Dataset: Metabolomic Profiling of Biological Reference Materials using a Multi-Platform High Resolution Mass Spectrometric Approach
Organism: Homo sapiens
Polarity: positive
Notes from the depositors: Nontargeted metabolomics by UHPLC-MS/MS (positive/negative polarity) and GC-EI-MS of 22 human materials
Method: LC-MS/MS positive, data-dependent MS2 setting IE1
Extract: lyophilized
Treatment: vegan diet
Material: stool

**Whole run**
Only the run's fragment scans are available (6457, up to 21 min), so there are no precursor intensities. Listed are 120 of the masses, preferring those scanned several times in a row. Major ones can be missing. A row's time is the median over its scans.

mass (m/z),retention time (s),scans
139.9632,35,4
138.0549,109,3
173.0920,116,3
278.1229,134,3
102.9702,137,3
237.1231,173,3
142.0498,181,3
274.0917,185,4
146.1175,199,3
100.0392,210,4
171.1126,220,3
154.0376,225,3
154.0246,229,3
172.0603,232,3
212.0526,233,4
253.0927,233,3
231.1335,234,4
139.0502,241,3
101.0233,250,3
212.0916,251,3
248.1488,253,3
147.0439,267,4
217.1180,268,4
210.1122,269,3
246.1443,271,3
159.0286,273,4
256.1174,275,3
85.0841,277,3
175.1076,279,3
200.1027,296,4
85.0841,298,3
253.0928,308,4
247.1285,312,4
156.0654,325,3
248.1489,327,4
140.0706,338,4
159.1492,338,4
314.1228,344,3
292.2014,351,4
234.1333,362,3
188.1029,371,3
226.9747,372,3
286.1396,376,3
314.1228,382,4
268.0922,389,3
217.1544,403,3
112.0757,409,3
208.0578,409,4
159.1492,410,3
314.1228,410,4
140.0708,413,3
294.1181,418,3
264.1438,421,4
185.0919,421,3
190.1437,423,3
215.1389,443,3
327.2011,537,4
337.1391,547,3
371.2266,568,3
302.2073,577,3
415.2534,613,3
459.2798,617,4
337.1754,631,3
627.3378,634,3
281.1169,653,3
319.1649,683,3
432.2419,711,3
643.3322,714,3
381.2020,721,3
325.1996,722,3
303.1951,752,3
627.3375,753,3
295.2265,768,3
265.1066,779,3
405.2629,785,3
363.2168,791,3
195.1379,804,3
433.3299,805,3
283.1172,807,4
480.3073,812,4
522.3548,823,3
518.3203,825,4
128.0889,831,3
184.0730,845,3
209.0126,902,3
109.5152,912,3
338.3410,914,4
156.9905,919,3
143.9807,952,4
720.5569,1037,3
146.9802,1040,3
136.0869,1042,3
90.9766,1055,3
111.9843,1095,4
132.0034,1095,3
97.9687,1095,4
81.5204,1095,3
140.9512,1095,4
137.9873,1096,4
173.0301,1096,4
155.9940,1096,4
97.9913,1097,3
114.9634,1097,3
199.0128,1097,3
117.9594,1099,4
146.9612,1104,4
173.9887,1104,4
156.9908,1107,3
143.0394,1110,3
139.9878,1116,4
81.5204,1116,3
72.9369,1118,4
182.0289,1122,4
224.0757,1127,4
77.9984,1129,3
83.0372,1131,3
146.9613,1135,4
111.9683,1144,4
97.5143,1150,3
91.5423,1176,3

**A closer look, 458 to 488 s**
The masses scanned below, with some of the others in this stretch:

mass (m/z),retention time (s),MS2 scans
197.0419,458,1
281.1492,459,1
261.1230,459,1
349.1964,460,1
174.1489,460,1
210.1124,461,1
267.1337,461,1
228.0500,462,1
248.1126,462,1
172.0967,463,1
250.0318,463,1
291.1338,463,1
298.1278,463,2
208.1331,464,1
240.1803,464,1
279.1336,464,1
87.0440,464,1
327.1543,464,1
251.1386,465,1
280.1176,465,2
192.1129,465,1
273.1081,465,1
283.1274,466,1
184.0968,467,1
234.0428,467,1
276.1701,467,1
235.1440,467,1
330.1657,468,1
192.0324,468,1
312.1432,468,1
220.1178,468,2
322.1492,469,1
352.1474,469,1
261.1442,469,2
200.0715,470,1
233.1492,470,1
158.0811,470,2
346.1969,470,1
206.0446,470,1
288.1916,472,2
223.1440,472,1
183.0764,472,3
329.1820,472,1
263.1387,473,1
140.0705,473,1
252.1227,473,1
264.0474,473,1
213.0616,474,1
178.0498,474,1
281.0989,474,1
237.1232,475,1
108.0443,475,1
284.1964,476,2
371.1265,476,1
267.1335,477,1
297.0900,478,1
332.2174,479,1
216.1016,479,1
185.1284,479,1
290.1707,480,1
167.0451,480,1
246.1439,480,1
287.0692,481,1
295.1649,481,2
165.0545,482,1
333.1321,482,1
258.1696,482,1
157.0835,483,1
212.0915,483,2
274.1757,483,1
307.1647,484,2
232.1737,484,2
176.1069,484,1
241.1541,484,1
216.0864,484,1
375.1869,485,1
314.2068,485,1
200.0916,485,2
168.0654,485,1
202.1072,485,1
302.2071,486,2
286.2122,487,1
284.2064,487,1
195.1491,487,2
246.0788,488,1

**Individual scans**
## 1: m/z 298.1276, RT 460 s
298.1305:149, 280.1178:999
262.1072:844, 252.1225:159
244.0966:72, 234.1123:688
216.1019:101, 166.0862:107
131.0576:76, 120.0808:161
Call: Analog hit: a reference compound | O=CC(NC(Cc1ccccc1)C(=O)O)C(O)C(O)C(O)CO | [M+H]+ | delta -30.0106 | -CH2O. Likely C14H19NO6, observed as [M+H]+. The scaffold is a hypothesis.
Fragment ions: 120.0808 C8H10N+; 166.0862 C9H12NO2+; 216.1019 C13H14NO2+; 234.1123 C13H16NO3+ (CH2O2 + H2O lost); 244.0966 C14H14NO3+ (3 H2O lost); 252.1225 C13H18NO4+ (CH2O2 lost); 262.1072 C14H16NO4+ (2 H2O lost); 280.1178 C14H18NO5+ (H2O lost); 298.1305 C14H20NO6+ precursor

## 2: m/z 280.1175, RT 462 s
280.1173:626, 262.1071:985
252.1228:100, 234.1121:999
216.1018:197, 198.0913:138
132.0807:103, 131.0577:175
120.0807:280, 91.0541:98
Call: Appears at about the same time as scan 1, and together they fit one molecule, C14H19NO6, as [M+H]+ there and [M+H-H2O]+ here. The ion is then C14H18NO5+.
Fragment ions: 91.0541 C7H7+; 120.0807 C8H10N+; 132.0807 C9H10N+; 198.0913 C13H12NO+; 216.1018 C13H14NO2+ (CH2O2 + H2O lost); 234.1121 C13H16NO3+ (CH2O2 lost); 252.1228 C13H18NO4+ (CO lost); 262.1071 C14H16NO4+ (H2O lost); 280.1173 C14H18NO5+ precursor

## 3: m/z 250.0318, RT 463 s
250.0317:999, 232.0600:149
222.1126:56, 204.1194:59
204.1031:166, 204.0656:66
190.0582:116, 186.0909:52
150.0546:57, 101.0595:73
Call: Ion formula C9H9NNaO6+; adduct and structure open. This ion alone may not settle the call.

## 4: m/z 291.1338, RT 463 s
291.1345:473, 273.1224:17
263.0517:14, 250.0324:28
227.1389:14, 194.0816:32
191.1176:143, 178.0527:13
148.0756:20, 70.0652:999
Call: Likely formula C15H18N2O4 ([M+H]+, ion C15H19N2O4+). (p = 0.98).
Fragment ions: 70.0652 C4H8N+; 191.1176 C11H15N2O+; 291.1345 C15H19N2O4+ precursor

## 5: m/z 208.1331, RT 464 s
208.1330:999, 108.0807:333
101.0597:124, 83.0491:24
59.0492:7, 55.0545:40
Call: Ion formula C12H18NO2+; adduct and structure open. (p = 1.00).
Fragment ions: 55.0545 C4H7+; 83.0491 C5H7O+; 101.0597 C5H9O2+; 108.0807 C7H10N+; 208.1330 C12H18NO2+ precursor

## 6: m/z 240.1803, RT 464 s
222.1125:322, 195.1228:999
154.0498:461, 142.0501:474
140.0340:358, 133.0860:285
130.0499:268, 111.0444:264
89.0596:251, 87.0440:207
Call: Ion formula C10H26NO5+; adduct and structure open. A better scan would help confirm this.

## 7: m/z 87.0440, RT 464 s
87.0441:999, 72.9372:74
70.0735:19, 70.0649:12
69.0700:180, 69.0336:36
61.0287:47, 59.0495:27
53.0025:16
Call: Likely formula C4H6O2 ([M+H]+, ion C4H7O2+).

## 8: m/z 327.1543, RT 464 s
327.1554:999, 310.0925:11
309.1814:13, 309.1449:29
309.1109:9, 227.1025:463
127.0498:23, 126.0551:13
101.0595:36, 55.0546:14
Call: Ion formula C15H23N2O6+; adduct and structure open. (p = 0.99).
Fragment ions: 101.0595 C5H9O2+; 127.0498 C5H7N2O2+; 227.1025 C10H15N2O4+; 309.1449 C15H21N2O5+ (H2O lost); 327.1554 C15H23N2O6+ precursor

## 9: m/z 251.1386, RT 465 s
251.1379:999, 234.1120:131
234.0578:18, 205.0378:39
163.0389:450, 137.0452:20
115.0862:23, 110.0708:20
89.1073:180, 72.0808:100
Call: C13H18N2O3, seen as [M+H]+; assigned to Caffeoyl putrescin, NCCCCNC(=O)C=Cc1ccc(O)c(O)c1. (p = 0.97). Likely class: Cinnamic acids and derivatives.
Fragment ions: 72.0808 C4H10N+ from *CCCCN; 89.1073 C4H13N2+ from *NCCCCN; 115.0862 C5H11N2O+ from *C(=O)NCCCCN; 163.0389 C9H7O3+ caffeoyl acylium; 234.1120 C13H16NO3+ (NH3 lost); 251.1379 C13H19N2O3+ precursor
Structure candidates for C13H18N2O3 [M+H]+, most likely first: Caffeoyl putrescin, NCCCCNC(=O)C=Cc1ccc(O)c(O)c1, p=0.97; none of these, p=0.03

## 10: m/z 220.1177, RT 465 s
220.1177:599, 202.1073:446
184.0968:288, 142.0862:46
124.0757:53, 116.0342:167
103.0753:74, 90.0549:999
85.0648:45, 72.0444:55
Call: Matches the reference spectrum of pantothenic acid. Formula C9H17NO5, ion [M+H]+, structure CC(C)(CO)C(O)C(=O)NCCC(=O)O. Class: Organic oxygen compounds / Organooxygen compounds.
Fragment ions: 72.0444 C3H6NO+; 85.0648 C5H9O+; 90.0549 C3H8NO2+; 103.0753 C5H11O2+ from *C(O)C(C)(C)CO; 116.0342 C4H6NO3+ from *C(=O)NCCC(=O)O; 124.0757 C7H10NO+; 142.0862 C7H12NO2+ (C2H6O3 lost); 184.0968 C9H14NO3+ (2 H2O lost); 202.1073 C9H16NO4+ (H2O lost); 220.1177 C9H18NO5+ precursor

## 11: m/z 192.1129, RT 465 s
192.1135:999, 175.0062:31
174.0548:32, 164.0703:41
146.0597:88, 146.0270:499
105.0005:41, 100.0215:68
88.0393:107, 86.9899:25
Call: Best ion formula, uncertain: C10H14N3O+. This ion alone may not settle the call.

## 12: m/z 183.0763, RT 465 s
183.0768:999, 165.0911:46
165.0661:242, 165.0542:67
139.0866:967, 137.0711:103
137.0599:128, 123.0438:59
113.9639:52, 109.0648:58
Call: Ion formula C8H11N2O3+; adduct and structure open. (p = 0.99).
Fragment ions: 109.0648 C7H9O+ (CH2N2O2 lost); 123.0438 C7H7O2+ (CH4N2O lost); 137.0711 C7H9N2O+ (CH2O2 lost); 139.0866 C7H11N2O+ (CO2 lost); 165.0661 C8H9N2O2+ (H2O lost); 183.0768 C8H11N2O3+ precursor

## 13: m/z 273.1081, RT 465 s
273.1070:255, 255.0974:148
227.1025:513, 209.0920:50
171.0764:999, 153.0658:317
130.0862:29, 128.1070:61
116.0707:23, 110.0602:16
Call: Likely formula C11H16N2O6 ([M+H]+, ion C11H17N2O6+). (p = 0.97).
Fragment ions: 128.1070 C7H14NO+; 153.0658 C7H9N2O2+; 171.0764 C7H11N2O3+; 209.0920 C10H13N2O3+ (CH2O2 + H2O lost); 227.1025 C10H15N2O4+ (CH2O2 lost); 255.0974 C11H15N2O5+ (H2O lost); 273.1070 C11H17N2O6+ precursor

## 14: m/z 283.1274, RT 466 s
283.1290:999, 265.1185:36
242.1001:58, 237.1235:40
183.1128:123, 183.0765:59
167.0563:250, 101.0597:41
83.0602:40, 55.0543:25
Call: Low-mass fragments fit 101.0597 C5H9O2+, 83.0602 C4H7N2+, 55.0543 C4H7+.

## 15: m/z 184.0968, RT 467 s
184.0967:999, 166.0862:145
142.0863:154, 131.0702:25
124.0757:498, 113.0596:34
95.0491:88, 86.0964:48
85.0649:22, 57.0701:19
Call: Comes out with scan 10, and the two masses fit one molecule, C9H17NO5, as [M+H]+ there and [M+H-2H2O]+ here. That would make the ion C9H14NO3+.
Fragment ions: 85.0649 C5H9O+ (C4H5NO2 lost); 86.0964 C5H12N+ (C4H2O3 lost); 95.0491 C6H7O+ (C3H7NO2 lost); 113.0596 C6H9O2+ (C3H5NO lost); 124.0757 C7H10NO+ (C2H4O2 lost); 131.0702 C6H11O3+ (C3H3N lost); 142.0863 C7H12NO2+ (C2H2O lost); 166.0862 C9H12NO2+ (H2O lost); 184.0967 C9H14NO3+ precursor

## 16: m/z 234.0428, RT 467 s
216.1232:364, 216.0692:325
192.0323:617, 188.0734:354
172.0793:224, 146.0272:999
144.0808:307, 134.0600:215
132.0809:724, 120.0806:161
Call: Best ion formula, uncertain: C8H12NO5S+.

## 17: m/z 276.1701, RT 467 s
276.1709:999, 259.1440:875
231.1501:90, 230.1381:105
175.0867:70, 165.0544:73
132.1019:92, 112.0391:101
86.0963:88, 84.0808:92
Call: Ion formula C15H22N3O2+; adduct and structure open. (p = 0.92).
Fragment ions: 84.0808 C5H10N+; 86.0963 C5H12N+; 112.0391 C5H6NO2+; 132.1019 C6H14NO2+; 175.0867 C10H11N2O+; 231.1501 C14H19N2O+ (CH3NO lost); 259.1440 C15H19N2O2+ (NH3 lost); 276.1709 C15H22N3O2+ precursor

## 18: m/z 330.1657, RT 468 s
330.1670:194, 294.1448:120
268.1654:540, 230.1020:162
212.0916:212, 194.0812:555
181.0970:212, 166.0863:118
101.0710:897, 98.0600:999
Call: Likely formula C14H23N3O6 ([M+H]+, ion C14H24N3O6+). (p = 0.94).
Fragment ions: 98.0600 C5H8NO+; 101.0710 C4H9N2O+; 166.0863 C9H12NO2+; 181.0970 C9H13N2O2+; 194.0812 C10H12NO3+; 212.0916 C10H14NO4+; 230.1020 C10H16NO5+; 268.1654 C13H22N3O3+ (CH2O3 lost); 294.1448 C14H20N3O4+ (2 H2O lost); 330.1670 C14H24N3O6+ precursor

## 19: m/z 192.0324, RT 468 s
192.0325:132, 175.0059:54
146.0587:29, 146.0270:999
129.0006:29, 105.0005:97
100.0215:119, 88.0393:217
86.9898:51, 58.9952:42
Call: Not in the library, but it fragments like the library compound (CC(NC(CS)C(=O)O)C(=O)O) offset by -2.0157 = -H2. So [M+H]+ of C6H9NO4S. Reads as two fewer hydrogens (one more ring or double bond).
Fragment ions: 58.9952 C2H3S+; 86.9898 C3H3OS+; 88.0393 C3H6NO2+; 100.0215 C4H6NS+ (C2H4O4 lost); 105.0005 C3H5O2S+ (C3H5NO2 lost); 129.0006 C5H5O2S+ (CH5NO2 lost); 146.0270 C5H8NO2S+ (CH2O2 lost); 192.0325 C6H10NO4S+ precursor

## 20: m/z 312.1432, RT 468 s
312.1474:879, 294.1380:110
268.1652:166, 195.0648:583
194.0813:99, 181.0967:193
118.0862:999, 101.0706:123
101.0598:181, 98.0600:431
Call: Candidate ion formulas, none certain: C15H22NO6+, score 0.17. Low-mass fragments fit 118.0862 C5H12NO2+, 101.0706 C4H9N2O+, 101.0598 C5H9O2+, 98.0600 C5H8NO+.

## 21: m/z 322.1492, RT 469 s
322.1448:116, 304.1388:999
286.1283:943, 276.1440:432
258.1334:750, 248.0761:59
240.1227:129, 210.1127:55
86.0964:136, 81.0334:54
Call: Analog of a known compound (CC(C)CC(NC(C=O)C(O)C(O)C(O)CO)C(=O)O); mass difference +27.9949, +CO. So [M+H]+ of C13H23NO8. The scaffold is a hypothesis.
Fragment ions: 86.0964 C5H12N+; 210.1127 C11H16NO3+; 240.1227 C12H18NO4+; 248.0761 C9H14NO7+ (C4H10O lost); 258.1334 C12H20NO5+ (CH2O2 + H2O lost); 276.1440 C12H22NO6+ (CH2O2 lost); 286.1283 C13H20NO6+ (2 H2O lost); 304.1388 C13H22NO7+ (H2O lost)

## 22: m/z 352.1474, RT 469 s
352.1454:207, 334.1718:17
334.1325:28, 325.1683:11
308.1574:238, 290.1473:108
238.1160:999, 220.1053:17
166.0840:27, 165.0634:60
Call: Appears at about the same time as scan 18, and the two masses fit one molecule, C14H23N3O6, as [M+H]+ there and [M+Na]+ here. That would make the ion C14H23N3NaO6+.
Fragment ions: 165.0634 C6H10N2NaO2+; 238.1160 C9H17N3NaO3+; 290.1473 C13H21N3NaO3+ (CH2O3 lost); 308.1574 C13H23N3NaO4+ (CO2 lost); 352.1454 C14H23N3NaO6+ precursor

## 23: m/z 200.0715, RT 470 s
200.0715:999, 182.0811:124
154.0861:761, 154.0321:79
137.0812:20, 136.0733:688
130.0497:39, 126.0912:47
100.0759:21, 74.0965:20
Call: Ion formula C7H15NNaO2S+; adduct and structure open. This ion alone may not settle the call.

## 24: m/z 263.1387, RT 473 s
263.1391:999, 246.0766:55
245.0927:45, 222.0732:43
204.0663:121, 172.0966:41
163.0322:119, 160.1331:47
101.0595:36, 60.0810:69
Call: Ion formula C14H19N2O3+; adduct and structure open. A better scan would help confirm this. (p = 0.93).
Fragment ions: 60.0810 C3H10N+; 101.0595 C5H9O2+; 172.0966 C8H14NO3+ (C6H5N lost); 204.0663 C11H10NO3+ (C3H9N lost); 263.1391 C14H19N2O3+ precursor

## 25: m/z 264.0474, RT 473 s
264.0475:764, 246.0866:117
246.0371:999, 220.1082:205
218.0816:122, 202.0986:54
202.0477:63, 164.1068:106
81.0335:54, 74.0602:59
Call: Best ion formula, uncertain: C10H11NNaO6+. This ion alone may not settle the call. (p = 0.78).
Fragment ions: 74.0602 C3H8NO+; 81.0335 C5H5O+; 202.0477 C9H9NNaO3+ (CH2O3 lost); 246.0371 C10H9NNaO5+ (H2O lost); 264.0475 C10H11NNaO6+ precursor

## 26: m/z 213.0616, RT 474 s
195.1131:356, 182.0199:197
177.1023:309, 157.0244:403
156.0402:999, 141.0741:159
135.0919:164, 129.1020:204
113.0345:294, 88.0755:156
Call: Best ion formula, uncertain: C7H9N4O4+. (p = 0.61).
Fragment ions: 113.0345 C4H5N2O2+; 156.0402 C5H6N3O3+ (C2H3NO lost); 157.0244 C5H5N2O4+ (C2H4N2 lost); 182.0199 C6H4N3O4+ (CH5N lost)
Structure candidates for C7H8N4O4 [M+H]+, most likely first: 1-methyl-3-[(E)-(5-nitrofuran-2-yl)methylideneamino]urea, CNC(=O)NN=Cc1ccc([N+](=O)[O-])o1, p=0.21; NCC(=O)NN=Cc1ccc([N+](=O)[O-])o1, p=0.03; none of these, p=0.76

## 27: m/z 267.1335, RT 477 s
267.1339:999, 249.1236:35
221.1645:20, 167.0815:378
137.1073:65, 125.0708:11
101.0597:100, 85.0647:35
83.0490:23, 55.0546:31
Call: Best ion formula, uncertain: C13H19N2O4+. (p = 0.72).
Fragment ions: 55.0546 C4H7+; 83.0490 C5H7O+; 85.0647 C5H9O+; 101.0597 C5H9O2+; 137.1073 C8H13N2+; 167.0815 C8H11N2O2+; 249.1236 C13H17N2O3+ (H2O lost); 267.1339 C13H19N2O4+ precursor

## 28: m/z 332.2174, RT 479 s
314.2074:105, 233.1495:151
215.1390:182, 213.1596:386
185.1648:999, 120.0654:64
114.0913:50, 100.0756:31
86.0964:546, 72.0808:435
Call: Likely formula C15H29N3O5 ([M+H]+, ion C15H30N3O5+). (p = 0.96).
Fragment ions: 72.0808 C4H10N+; 86.0964 C5H12N+; 114.0913 C6H12NO+; 120.0654 C4H10NO3+; 185.1648 C10H21N2O+; 213.1596 C11H21N2O2+; 215.1390 C10H19N2O3+; 233.1495 C10H21N2O4+ (C5H9NO lost); 314.2074 C15H28N3O4+ (H2O lost)
Structure candidates for C15H29N3O5 [M+H]+, most likely first: Leu-Val-Thr, CC(C)CC(N)C(=O)NC(C(=O)NC(C(=O)O)C(C)O)C(C)C, p=0.09; Ile-Val-Thr, CCC(C)C(N)C(=O)NC(C(=O)NC(C(=O)O)C(C)O)C(C)C, p=0.03; none of these, p=0.88

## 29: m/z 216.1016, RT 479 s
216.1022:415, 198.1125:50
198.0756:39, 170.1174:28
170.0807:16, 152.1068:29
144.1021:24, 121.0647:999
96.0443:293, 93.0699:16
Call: Best ion formula, uncertain: C13H14NO2+. (p = 0.88).
Fragment ions: 96.0443 C5H6NO+; 121.0647 C8H9O+ (C5H5NO lost); 216.1022 C13H14NO2+ precursor

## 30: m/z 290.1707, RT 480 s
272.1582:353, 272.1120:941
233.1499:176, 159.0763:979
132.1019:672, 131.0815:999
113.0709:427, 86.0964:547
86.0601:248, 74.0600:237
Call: Likely formula C12H23N3O5 ([M+H]+, ion C12H24N3O5+). (p = 0.95). Likely class: Carboxylic acids and derivatives.
Fragment ions: 74.0600 C3H8NO+; 86.0601 C4H8NO+; 86.0964 C5H12N+; 113.0709 C5H9N2O+; 131.0815 C5H11N2O2+; 132.1019 C6H14NO2+; 159.0763 C6H11N2O3+; 233.1499 C10H21N2O4+ (C2H3NO lost)
Structure candidates for C12H23N3O5 [M+H]+, most likely first: Gly-Thr-Leu, CC(C)CC(NC(=O)C(NC(=O)CN)C(C)O)C(=O)O, p=0.12; Ser-Ala-Leu, CC(C)CC(NC(=O)C(C)NC(=O)C(N)CO)C(=O)O, p=0.03; none of these, p=0.85

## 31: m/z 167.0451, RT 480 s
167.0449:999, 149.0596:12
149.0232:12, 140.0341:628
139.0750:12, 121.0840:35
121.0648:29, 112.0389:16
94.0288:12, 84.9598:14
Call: Likely formula C7H6N2O3 ([M+H]+, ion C7H7N2O3+). (p = 0.97). Likely class: Pyridines and derivatives.
Fragment ions: 140.0341 C6H6NO3+ (HCN lost); 167.0449 C7H7N2O3+ precursor
Structure candidates for C7H6N2O3 [M+H]+, most likely first: 2-carbamoylpyridine-4-carboxylic acid, NC(=O)c1cc(C(=O)O)ccn1, p=0.09; 6-carbamoylpyridine-2-carboxylic acid, NC(=O)c1cccc(C(=O)O)n1, p=0.06; none of these, p=0.85

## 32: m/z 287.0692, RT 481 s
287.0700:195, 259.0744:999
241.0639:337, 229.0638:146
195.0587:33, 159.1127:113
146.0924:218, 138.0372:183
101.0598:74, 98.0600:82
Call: Likely formula C11H14N2O5S ([M+H]+, ion C11H15N2O5S+). (p = 0.73).
Fragment ions: 98.0600 C5H8NO+; 101.0598 C5H9O2+; 138.0372 C7H8NS+; 229.0638 C9H13N2O3S+ (C2H2O2 lost); 241.0639 C10H13N2O3S+ (CH2O2 lost); 259.0744 C10H15N2O4S+ (CO lost); 287.0700 C11H15N2O5S+ precursor

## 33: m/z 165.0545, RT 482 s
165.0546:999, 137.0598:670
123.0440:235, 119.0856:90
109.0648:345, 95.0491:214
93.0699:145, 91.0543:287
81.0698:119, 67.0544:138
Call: Ion formula C9H9O3+; adduct and structure open. (p = 1.00).
Fragment ions: 67.0544 C5H7+ (C4H2O3 lost); 81.0698 C6H9+ (C3O3 lost); 91.0543 C7H7+ (C2H2O3 lost); 93.0699 C7H9+ (C2O3 lost); 95.0491 C6H7O+ (C3H2O2 lost); 109.0648 C7H9O+ (C2O2 lost); 123.0440 C7H7O2+ (C2H2O lost); 137.0598 C8H9O2+ (CO lost); 165.0546 C9H9O3+ precursor

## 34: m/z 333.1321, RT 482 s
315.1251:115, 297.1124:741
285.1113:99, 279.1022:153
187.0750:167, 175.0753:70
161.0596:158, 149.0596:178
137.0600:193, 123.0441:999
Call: Likely formula C18H20O6 ([M+H]+, ion C18H21O6+). (p = 0.93).
Fragment ions: 123.0441 C7H7O2+; 137.0600 C8H9O2+; 149.0596 C9H9O2+; 161.0596 C10H9O2+; 175.0753 C11H11O2+; 187.0750 C12H11O2+; 279.1022 C18H15O3+ (3 H2O lost); 285.1113 C17H17O4+ (CH4O2 lost); 297.1124 C18H17O4+ (2 H2O lost)

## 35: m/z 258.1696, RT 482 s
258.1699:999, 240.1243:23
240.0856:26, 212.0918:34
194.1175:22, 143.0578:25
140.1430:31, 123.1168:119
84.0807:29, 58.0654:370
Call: Likely formula C13H23NO4 ([M+H]+, ion C13H24NO4+). (p = 0.94).
Fragment ions: 58.0654 C3H8N+; 84.0807 C5H10N+; 123.1168 C9H15+; 140.1430 C9H18N+; 194.1175 C11H16NO2+; 258.1699 C13H24NO4+ precursor
Structure candidates for C13H23NO4 [M+H]+, most likely first: 4-oxo-4-(2,2,6,6-tetramethylpiperidin-4-yl)oxybutanoic acid, CC1(C)CC(OC(=O)CCC(=O)O)CC(C)(C)N1, p=0.39; COC(=O)CC(=O)OC1CC(C)(C)NC(C)(C)C1, p=0.07; none of these, p=0.54

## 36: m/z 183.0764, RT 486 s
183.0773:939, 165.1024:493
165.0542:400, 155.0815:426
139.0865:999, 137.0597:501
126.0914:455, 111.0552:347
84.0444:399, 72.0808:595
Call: Likely formula C8H10N2O3 ([M+H]+, ion C8H11N2O3+). (p = 0.83).
Fragment ions: 84.0444 C4H6NO+ (C4H5NO2 lost); 111.0552 C5H7N2O+ (C3H4O2 lost); 139.0865 C7H11N2O+ (CO2 lost); 155.0815 C7H11N2O2+ (CO lost); 183.0773 C8H11N2O3+ precursor

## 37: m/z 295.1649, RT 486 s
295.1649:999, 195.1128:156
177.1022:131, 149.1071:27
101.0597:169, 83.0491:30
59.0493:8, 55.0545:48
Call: Ion formula C15H23N2O4+; adduct and structure open. (p = 0.95).
Fragment ions: 55.0545 C4H7+; 59.0493 C3H7O+; 83.0491 C5H7O+; 101.0597 C5H9O2+; 149.1071 C9H13N2+; 177.1022 C10H13N2O+; 195.1128 C10H15N2O2+; 295.1649 C15H23N2O4+ precursor

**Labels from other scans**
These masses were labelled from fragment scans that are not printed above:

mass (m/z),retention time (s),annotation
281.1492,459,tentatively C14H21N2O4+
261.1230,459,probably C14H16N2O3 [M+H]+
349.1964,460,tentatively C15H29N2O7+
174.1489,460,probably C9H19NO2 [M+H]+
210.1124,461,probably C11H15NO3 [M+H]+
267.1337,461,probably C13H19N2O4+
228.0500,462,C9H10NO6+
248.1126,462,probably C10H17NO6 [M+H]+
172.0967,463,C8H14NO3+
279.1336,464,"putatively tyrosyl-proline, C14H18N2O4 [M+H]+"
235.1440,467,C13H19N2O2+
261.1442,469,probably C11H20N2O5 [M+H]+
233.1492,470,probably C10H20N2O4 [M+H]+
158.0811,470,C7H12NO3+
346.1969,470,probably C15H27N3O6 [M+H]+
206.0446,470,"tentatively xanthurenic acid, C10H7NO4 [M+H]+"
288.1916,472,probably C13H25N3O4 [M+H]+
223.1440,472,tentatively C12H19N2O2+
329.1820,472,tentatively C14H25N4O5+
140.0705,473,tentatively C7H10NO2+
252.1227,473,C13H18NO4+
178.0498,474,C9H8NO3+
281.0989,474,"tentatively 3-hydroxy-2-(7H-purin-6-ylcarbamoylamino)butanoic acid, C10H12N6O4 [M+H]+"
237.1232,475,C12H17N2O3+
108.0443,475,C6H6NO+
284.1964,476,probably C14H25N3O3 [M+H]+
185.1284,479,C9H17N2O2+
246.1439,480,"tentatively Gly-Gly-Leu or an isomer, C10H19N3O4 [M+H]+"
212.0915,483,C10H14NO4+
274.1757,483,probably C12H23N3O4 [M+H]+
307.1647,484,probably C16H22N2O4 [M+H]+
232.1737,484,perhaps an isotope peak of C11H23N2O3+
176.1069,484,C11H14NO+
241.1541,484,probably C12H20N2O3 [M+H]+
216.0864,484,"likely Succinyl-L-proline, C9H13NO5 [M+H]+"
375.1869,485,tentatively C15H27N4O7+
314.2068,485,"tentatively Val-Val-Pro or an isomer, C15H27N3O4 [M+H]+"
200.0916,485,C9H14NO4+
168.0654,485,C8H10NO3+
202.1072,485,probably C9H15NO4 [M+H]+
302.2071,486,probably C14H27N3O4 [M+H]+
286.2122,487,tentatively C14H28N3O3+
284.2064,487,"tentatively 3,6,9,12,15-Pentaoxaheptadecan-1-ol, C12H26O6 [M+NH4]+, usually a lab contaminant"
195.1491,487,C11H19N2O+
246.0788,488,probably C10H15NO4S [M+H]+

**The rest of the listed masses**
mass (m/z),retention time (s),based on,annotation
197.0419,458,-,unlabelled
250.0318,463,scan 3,probably C9H9NNaO6+
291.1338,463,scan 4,probably C15H18N2O4 [M+H]+
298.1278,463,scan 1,probably C14H19NO6 [M+H]+
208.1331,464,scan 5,C12H18NO2+
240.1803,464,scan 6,probably C10H26NO5+
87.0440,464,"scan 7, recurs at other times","probably C4H6O2 [M+H]+ (perhaps background, or a peak's tail)"
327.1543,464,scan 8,C15H23N2O6+
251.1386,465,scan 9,"Caffeoyl putrescin, C13H18N2O3 [M+H]+"
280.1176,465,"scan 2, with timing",probably [M+H-H2O]+ of the molecule that gives 298.1278 (C14H19NO6)
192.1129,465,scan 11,tentatively C10H14N3O+
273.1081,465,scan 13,probably C11H16N2O6 [M+H]+
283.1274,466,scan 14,unlabelled
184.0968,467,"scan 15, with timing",probably [M+H-2H2O]+ of the molecule that gives 220.1178 (putatively pantothenic acid)
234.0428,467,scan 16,tentatively C8H12NO5S+
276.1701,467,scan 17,C15H22N3O2+
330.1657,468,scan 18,probably C14H23N3O6 [M+H]+
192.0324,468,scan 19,probably C6H9NO4S [M+H]+
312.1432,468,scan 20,unlabelled
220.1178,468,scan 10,"putatively pantothenic acid, C9H17NO5 [M+H]+"
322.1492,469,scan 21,probably C13H23NO8 [M+H]+
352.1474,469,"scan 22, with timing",probably [M+Na]+ of the molecule that gives 330.1657 (C14H23N3O6)
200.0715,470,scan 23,probably C7H15NNaO2S+
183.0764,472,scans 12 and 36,probably C8H10N2O3 [M+H]+
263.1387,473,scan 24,probably C14H19N2O3+
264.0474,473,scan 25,tentatively C10H11NNaO6+
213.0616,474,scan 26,tentatively C7H9N4O4+
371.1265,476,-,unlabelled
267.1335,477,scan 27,tentatively C13H19N2O4+
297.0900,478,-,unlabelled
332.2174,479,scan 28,probably C15H29N3O5 [M+H]+
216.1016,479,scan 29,tentatively C13H14NO2+
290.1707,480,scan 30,probably C12H23N3O5 [M+H]+
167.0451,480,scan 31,probably C7H6N2O3 [M+H]+
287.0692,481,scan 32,probably C11H14N2O5S [M+H]+
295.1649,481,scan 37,C15H23N2O4+
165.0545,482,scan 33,C9H9O3+
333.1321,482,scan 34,probably C18H20O6 [M+H]+
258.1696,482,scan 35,probably C13H23NO4 [M+H]+
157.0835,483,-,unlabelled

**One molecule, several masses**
- At 463 s, 2 masses probably come from one molecule, C14H19NO6: 298.1278 [M+H]+ and 280.1176 [M+H-H2O]+.
- At 468 s, 2 masses probably come from one molecule, C14H23N3O6: 330.1657 [M+H]+ and 352.1474 [M+Na]+.
- At 468 s, 2 masses probably come from one molecule, putatively pantothenic acid (C9H17NO5): 220.1178 [M+H]+ and 184.0968 [M+H-2H2O]+.